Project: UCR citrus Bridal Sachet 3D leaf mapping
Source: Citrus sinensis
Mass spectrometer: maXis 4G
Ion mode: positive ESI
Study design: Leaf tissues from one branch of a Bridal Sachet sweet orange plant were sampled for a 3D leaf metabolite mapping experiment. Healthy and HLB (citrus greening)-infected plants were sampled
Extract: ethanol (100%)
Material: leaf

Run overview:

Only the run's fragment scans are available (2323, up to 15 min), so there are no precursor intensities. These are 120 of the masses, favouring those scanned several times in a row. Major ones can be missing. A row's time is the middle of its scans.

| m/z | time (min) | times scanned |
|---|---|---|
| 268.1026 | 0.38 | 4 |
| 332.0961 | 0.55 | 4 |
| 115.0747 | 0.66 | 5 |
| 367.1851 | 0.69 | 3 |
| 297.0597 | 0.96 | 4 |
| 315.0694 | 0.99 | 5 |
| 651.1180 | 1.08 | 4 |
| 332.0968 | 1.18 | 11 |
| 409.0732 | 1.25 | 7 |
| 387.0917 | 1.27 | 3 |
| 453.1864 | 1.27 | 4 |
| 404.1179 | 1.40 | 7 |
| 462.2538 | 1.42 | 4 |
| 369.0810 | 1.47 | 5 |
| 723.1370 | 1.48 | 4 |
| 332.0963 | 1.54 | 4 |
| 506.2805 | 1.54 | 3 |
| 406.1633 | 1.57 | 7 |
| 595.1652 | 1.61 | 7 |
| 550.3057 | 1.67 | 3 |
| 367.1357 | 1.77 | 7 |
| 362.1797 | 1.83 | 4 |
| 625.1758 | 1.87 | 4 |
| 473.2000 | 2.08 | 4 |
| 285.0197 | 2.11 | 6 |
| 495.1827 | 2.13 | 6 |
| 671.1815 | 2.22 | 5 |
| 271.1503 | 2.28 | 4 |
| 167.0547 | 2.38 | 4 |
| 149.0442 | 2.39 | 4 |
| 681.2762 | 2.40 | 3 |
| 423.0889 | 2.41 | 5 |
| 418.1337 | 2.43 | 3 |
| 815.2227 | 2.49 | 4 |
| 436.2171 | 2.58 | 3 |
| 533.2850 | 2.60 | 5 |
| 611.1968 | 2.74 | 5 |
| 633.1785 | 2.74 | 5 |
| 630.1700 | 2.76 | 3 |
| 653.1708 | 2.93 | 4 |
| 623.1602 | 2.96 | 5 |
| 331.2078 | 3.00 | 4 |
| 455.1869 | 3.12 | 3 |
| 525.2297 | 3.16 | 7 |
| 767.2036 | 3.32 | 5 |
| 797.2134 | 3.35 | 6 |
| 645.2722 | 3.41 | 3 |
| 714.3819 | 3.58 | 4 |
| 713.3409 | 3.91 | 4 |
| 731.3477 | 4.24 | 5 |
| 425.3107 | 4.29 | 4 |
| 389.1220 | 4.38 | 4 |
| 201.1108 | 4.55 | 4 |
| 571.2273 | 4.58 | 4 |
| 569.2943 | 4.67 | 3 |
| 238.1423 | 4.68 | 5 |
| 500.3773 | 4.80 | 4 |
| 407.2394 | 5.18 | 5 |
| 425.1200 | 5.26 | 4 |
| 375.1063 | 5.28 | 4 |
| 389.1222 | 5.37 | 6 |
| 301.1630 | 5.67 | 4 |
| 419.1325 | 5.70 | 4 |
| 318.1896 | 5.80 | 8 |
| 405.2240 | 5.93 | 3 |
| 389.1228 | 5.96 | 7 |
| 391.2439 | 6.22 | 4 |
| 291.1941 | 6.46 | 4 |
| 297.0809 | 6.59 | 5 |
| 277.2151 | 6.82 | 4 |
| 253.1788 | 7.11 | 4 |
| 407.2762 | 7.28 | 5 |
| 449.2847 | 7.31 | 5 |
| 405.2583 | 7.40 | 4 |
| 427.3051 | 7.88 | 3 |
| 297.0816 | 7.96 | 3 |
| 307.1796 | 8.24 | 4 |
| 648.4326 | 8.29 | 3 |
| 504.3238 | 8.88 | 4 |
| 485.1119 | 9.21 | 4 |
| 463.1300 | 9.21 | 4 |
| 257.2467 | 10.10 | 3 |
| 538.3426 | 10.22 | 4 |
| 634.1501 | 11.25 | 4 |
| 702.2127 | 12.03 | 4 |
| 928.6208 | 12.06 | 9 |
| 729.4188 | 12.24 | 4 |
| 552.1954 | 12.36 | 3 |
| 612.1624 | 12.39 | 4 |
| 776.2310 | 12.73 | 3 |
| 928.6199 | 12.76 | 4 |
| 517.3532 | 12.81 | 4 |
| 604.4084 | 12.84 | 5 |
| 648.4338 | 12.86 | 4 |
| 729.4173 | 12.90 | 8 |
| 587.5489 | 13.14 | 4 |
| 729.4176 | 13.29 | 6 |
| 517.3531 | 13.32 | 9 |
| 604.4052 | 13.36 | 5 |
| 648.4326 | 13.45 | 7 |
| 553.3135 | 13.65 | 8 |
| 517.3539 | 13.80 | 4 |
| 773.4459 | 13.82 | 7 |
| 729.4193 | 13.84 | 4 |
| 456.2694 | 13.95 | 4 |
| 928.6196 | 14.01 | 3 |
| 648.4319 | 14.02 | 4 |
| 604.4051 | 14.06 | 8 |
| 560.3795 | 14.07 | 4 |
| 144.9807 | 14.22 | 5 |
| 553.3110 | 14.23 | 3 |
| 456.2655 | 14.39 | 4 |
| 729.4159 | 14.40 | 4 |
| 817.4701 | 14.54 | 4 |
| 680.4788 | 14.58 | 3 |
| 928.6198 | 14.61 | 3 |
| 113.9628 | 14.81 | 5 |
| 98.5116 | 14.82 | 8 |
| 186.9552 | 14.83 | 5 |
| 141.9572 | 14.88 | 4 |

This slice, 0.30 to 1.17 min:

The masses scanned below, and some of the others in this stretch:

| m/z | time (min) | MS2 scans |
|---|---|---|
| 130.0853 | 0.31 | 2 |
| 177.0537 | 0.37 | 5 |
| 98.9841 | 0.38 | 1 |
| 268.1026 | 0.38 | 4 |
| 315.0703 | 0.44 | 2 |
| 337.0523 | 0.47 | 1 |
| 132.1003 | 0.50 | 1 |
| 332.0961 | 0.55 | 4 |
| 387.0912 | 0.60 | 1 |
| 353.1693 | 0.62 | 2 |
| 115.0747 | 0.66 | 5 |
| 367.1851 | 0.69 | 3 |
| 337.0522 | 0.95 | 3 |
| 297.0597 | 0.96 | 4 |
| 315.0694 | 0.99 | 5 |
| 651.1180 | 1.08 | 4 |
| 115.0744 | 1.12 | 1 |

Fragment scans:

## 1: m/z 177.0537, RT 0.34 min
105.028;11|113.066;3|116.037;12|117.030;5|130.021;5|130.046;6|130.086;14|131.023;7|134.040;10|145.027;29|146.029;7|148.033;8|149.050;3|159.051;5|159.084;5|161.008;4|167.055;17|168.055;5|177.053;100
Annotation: Ion formula C10H9O3+; adduct and structure open. This scan alone may not settle the call.

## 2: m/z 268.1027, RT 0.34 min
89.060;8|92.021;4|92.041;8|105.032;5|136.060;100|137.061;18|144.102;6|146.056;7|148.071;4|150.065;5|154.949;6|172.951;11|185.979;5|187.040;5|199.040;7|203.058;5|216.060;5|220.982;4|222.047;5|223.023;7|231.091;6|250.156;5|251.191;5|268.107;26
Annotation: C10H14N5O4+; most likely C10H13N5O4 as [M+H]+. No structure assigned. This scan alone may not settle the call.
Annotated peaks:
m/z 89.060 C4H9O2+ loss of C6H5N5O2
m/z 144.102 C7H14NO2+ loss of C3N4O2
m/z 146.056 C4H8N3O3+ loss of C6H6N2O
m/z 148.071 C4H10N3O3+ loss of C6H4N2O
m/z 150.065 C7H8N3O+ loss of C3H6N2O3
Structure candidates for C10H13N5O4 [M+H]+, most likely first:
Adenosine, Nc1ncnc2c1ncn2C1OC(CO)C(O)C1O (19%)
other (81%)

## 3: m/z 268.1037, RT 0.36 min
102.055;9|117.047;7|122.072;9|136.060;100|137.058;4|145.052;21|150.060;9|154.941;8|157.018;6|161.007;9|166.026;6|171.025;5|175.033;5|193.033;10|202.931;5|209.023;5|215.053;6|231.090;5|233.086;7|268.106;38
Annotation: C10H14N5O4+; most likely C10H13N5O4 as [M+H]+. No structure assigned. This scan alone may not settle the call.
Annotated peaks:
m/z 102.055 C4H8NO2+ loss of C6H6N4O2
m/z 122.072 C6H8N3+ loss of C4H6N2O4
m/z 193.033 C7H5N4O3+ loss of C3H9NO
Structure candidates for C10H13N5O4 [M+H]+, most likely first:
Adenosine, Nc1ncnc2c1ncn2C1OC(CO)C(O)C1O (19%)
other (81%)

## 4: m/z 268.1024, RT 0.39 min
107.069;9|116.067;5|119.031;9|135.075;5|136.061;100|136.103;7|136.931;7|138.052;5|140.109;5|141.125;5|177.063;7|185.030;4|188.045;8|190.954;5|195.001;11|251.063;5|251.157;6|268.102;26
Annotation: [M+H]+ of C10H13N5O4; a weak lead is Adenosine, Nc1ncnc2c1ncn2C1OC(CO)C(O)C1O or something close to it. This scan alone may not settle the call.
Annotated peaks:
m/z 107.069 C4H11O3+ loss of C6H3N5O
m/z 136.061 C5H6N5+ loss of C5H8O4
m/z 185.030 C5H5N4O4+ loss of C5H9N
m/z 188.045 C9H6N3O2+
m/z 268.102 C10H14N5O4+ precursor
Structure candidates for C10H13N5O4 [M+H]+, most likely first:
Adenosine, Nc1ncnc2c1ncn2C1OC(CO)C(O)C1O (42%)
5-[(6-aminopurin-9-yl)methyl]oxolane-2,3,4-triol, Nc1ncnc2c1ncn2CC1OC(O)C(O)C1O (3%)
other (55%)

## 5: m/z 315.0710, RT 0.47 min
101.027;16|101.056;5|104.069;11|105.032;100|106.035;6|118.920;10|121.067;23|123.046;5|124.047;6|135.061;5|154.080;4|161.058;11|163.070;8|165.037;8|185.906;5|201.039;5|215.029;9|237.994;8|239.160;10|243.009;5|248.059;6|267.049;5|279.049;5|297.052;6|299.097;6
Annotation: Ion formula probably C14H11N4O5+. This scan alone may not settle the call.
Annotated peaks:
m/z 105.032 C7H5O+
m/z 201.039 C9H5N4O2+ loss of C5H6O3
m/z 267.049 C13H7N4O3+ loss of CH4O2

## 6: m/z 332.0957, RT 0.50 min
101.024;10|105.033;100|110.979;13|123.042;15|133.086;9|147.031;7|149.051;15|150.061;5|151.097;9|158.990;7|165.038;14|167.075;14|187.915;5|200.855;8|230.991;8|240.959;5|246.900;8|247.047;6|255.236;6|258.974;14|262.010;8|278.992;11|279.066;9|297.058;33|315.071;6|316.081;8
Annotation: C13H18NO9+; most likely C13H14O9 as [M+NH4]+. No structure assigned. This scan alone may not settle the call.
Annotated peaks:
m/z 101.024 C4H5O3+
m/z 105.033 C7H5O+
m/z 133.086 C6H13O3+ loss of C7H5NO6
m/z 165.038 C5H9O6+ loss of C8H9NO3
m/z 297.058 C13H13O8+ loss of H2O + NH3
m/z 315.071 C13H15O9+ loss of NH3
Structure candidates for C13H14O9 [M+NH4]+, most likely first:
2-benzoyloxy-3,4,5-trihydroxyhexanedioic acid, O=C(OC(C(=O)O)C(O)C(O)C(O)C(=O)O)c1ccccc1 (45%)
O=C(OC(C(O)C(=O)O)C(O)C(O)C(=O)O)c1ccccc1 (in silico) (4%)
other (51%)

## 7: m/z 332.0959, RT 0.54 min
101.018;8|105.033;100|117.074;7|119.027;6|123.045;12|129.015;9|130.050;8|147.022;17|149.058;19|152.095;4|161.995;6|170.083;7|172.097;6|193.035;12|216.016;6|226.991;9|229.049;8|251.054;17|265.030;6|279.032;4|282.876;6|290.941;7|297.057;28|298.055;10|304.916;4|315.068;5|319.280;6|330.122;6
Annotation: C13H18NO9+; most likely C13H14O9 as [M+NH4]+. No structure assigned. This scan alone may not settle the call.
Annotated peaks:
m/z 105.033 C7H5O+
m/z 123.045 C7H7O2+
m/z 149.058 C9H9O2+ loss of C4H9NO7
m/z 172.097 C8H14NO3+ loss of C5H4O6
m/z 251.054 C12H11O6+
m/z 297.057 C13H13O8+ loss of H2O + NH3
m/z 298.055 C12H12NO8+
m/z 315.068 C13H15O9+ loss of NH3
Structure candidates for C13H14O9 [M+NH4]+, most likely first:
2-benzoyloxy-3,4,5-trihydroxyhexanedioic acid, O=C(OC(C(=O)O)C(O)C(O)C(O)C(=O)O)c1ccccc1 (45%)
O=C(OC(C(O)C(=O)O)C(O)C(O)C(=O)O)c1ccccc1 (in silico) (4%)
other (51%)

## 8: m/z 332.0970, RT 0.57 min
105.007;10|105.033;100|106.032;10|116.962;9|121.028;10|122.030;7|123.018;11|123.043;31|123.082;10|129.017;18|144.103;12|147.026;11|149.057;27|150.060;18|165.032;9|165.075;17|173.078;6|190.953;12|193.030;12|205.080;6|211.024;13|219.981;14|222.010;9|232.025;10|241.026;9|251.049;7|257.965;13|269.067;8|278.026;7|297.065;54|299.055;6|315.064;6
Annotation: C13H18NO9+; most likely C13H14O9 as [M+NH4]+. No structure assigned. This scan alone may not settle the call.
Annotated peaks:
m/z 105.033 C7H5O+
m/z 121.028 C7H5O2+
m/z 123.043 C7H7O2+
m/z 129.017 C5H5O4+
m/z 165.075 C6H13O5+ loss of C7H5NO4
m/z 211.024 C9H7O6+ loss of C4H11NO3
m/z 232.025 C11H6NO5+
m/z 269.067 C12H13O7+ loss of CH5NO2
Structure candidates for C13H14O9 [M+NH4]+, most likely first:
2-benzoyloxy-3,4,5-trihydroxyhexanedioic acid, O=C(OC(C(=O)O)C(O)C(O)C(O)C(=O)O)c1ccccc1 (45%)
O=C(OC(C(O)C(=O)O)C(O)C(O)C(=O)O)c1ccccc1 (in silico) (4%)
other (51%)

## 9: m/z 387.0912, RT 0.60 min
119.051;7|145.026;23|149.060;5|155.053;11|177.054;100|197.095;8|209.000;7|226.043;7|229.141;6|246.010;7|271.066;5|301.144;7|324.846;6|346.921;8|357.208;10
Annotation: C16H19O11+; most likely C16H18O11 as [M+H]+. No structure assigned. This scan alone may not settle the call.
Annotated peaks:
m/z 149.060 C9H9O2+
m/z 155.053 C4H11O6+
m/z 177.054 C10H9O3+
m/z 197.095 C14H13O+ loss of C2H6O10
m/z 271.066 C8H15O10+ loss of C8H4O
Structure candidates for C16H18O11 [M+H]+, most likely first:
O-Feruloylgalactaric acid, COc1cc(C=CC(=O)OC(C(=O)O)C(O)C(O)C(O)C(=O)O)ccc1O (21%)
other (79%)

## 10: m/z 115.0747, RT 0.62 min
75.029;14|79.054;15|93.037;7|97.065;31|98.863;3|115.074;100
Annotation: C6H11O2+; most likely C6H10O2 as [M+H]+. No structure assigned.
Annotated peaks:
m/z 79.054 C6H7+ loss of 2 H2O
m/z 97.065 C6H9O+ loss of H2O
m/z 115.074 C6H11O2+ precursor
Structure candidates for C6H10O2 [M+H]+, most likely first:
Caprolactone, O=C1CCCCCO1 (16%)
2-hydroxycyclohexan-1-one, O=C1CCCCC1O (7%)
5-Hexanolide, CC1CCCC(=O)O1 (5%)
4-hydroxycyclohexan-1-one, O=C1CCC(O)CC1 (3%)
Adipaldehyde, O=CCCCCC=O (3%)
other (66%)

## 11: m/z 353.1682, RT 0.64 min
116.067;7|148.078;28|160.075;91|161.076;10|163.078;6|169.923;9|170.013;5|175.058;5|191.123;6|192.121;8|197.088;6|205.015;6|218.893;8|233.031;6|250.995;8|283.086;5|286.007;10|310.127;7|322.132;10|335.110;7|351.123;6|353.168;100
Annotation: [M+H]+ of C17H24N2O6; a weak lead is CNCCc1c[nH]c2ccc(OC3OC(CO)C(O)C(O)C3O)cc12 or something close to it. This scan alone may not settle the call.
Annotated peaks:
m/z 160.075 C10H10NO+ loss of C7H15NO5
m/z 175.058 C7H11O5+ loss of C10H14N2O
m/z 192.121 C8H18NO4+ loss of C9H7NO2
m/z 310.127 C15H20NO6+ loss of C2H5N
m/z 353.168 C17H25N2O6+ precursor

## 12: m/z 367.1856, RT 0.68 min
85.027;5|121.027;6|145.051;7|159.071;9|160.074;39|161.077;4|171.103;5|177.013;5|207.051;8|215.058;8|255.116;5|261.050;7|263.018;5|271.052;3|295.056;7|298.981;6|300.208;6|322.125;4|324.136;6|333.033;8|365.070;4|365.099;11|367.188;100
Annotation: Ion formula C18H27N2O6+; adduct and structure open. This scan alone may not settle the call.

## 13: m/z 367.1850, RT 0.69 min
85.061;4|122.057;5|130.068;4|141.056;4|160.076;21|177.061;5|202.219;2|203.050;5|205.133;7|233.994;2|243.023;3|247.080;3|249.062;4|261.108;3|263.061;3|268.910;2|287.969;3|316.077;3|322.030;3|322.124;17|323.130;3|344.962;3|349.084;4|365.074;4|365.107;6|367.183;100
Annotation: C18H27N2O6+; most likely C18H26N2O6 as [M+H]+. No structure assigned. This scan alone may not settle the call.
Annotated peaks:
m/z 160.076 C10H10NO+
m/z 205.133 C12H17N2O+ loss of C6H10O5
m/z 261.108 C10H17N2O6+ loss of C8H10
m/z 322.124 C16H20NO6+ loss of C2H7N
m/z 367.183 C18H27N2O6+ precursor
Structure candidates for C18H26N2O6 [M+H]+, most likely first:
CN(C)CCc1c[nH]c2ccc(OC3OC(CO)C(O)C(O)C3O)cc12 (48%)
CN(C)CCc1c[nH]c2cc(OC3OC(CO)C(O)C(O)C3O)ccc12 (17%)
other (35%)

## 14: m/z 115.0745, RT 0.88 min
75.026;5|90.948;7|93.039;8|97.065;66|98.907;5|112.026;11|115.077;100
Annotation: Candidate ion formulas, none certain: C6H11O2+, score 0.79. Top candidate: [M+H]+ of C6H10O2.

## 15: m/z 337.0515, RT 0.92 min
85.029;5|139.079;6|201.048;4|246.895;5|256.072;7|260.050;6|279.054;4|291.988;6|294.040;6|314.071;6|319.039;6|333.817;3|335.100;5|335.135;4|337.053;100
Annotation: Ion formula C13H14NaO9+; adduct and structure open. This ion alone may not settle the call.

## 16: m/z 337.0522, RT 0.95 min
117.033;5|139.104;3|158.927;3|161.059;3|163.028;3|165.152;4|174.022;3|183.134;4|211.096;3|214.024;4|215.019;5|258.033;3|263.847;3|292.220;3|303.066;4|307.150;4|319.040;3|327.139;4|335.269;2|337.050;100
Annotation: Ion formula C13H14NaO9+; adduct and structure open. This ion alone may not settle the call.

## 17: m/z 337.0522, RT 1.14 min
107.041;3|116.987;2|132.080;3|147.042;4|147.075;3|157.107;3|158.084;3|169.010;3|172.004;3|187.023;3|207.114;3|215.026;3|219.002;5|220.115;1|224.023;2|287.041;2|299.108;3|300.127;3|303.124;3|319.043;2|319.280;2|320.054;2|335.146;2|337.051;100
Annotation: Ion formula C13H14NaO9+; adduct and structure open. This ion alone may not settle the call.

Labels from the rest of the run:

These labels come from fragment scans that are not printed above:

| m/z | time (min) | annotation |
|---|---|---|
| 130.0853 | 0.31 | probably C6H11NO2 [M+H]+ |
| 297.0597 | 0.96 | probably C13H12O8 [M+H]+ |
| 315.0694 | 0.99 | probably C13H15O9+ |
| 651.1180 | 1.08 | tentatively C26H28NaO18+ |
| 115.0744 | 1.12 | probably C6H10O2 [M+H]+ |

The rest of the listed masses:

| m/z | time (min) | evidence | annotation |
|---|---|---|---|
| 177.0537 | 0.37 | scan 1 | probably C10H9O3+ |
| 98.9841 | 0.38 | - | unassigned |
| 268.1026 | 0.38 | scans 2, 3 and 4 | tentatively Adenosine or an isomer, C10H13N5O4 [M+H]+ |
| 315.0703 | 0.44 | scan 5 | tentatively C14H11N4O5+ |
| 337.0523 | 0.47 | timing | probably [M+Na]+ of the molecule that gives 332.0961 (C13H14O9) |
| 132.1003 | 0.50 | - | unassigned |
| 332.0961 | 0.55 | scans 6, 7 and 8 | probably C13H14O9 [M+NH4]+ |
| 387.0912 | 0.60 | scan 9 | probably C16H18O11 [M+H]+ |
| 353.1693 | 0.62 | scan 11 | tentatively CNCCc1c[nH]c2ccc(OC3OC(CO)C(O)C(O)C3O)cc12 or an isomer, C17H24N2O6 [M+H]+ |
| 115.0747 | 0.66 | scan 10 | probably C6H10O2 [M+H]+ |
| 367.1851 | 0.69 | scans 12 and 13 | probably C18H26N2O6 [M+H]+ |
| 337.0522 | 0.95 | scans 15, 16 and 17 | probably C13H14NaO9+ |

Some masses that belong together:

- At 0.55 min, 2 masses probably come from one molecule, C13H14O9: 332.0961 [M+NH4]+ and 337.0523 [M+Na]+.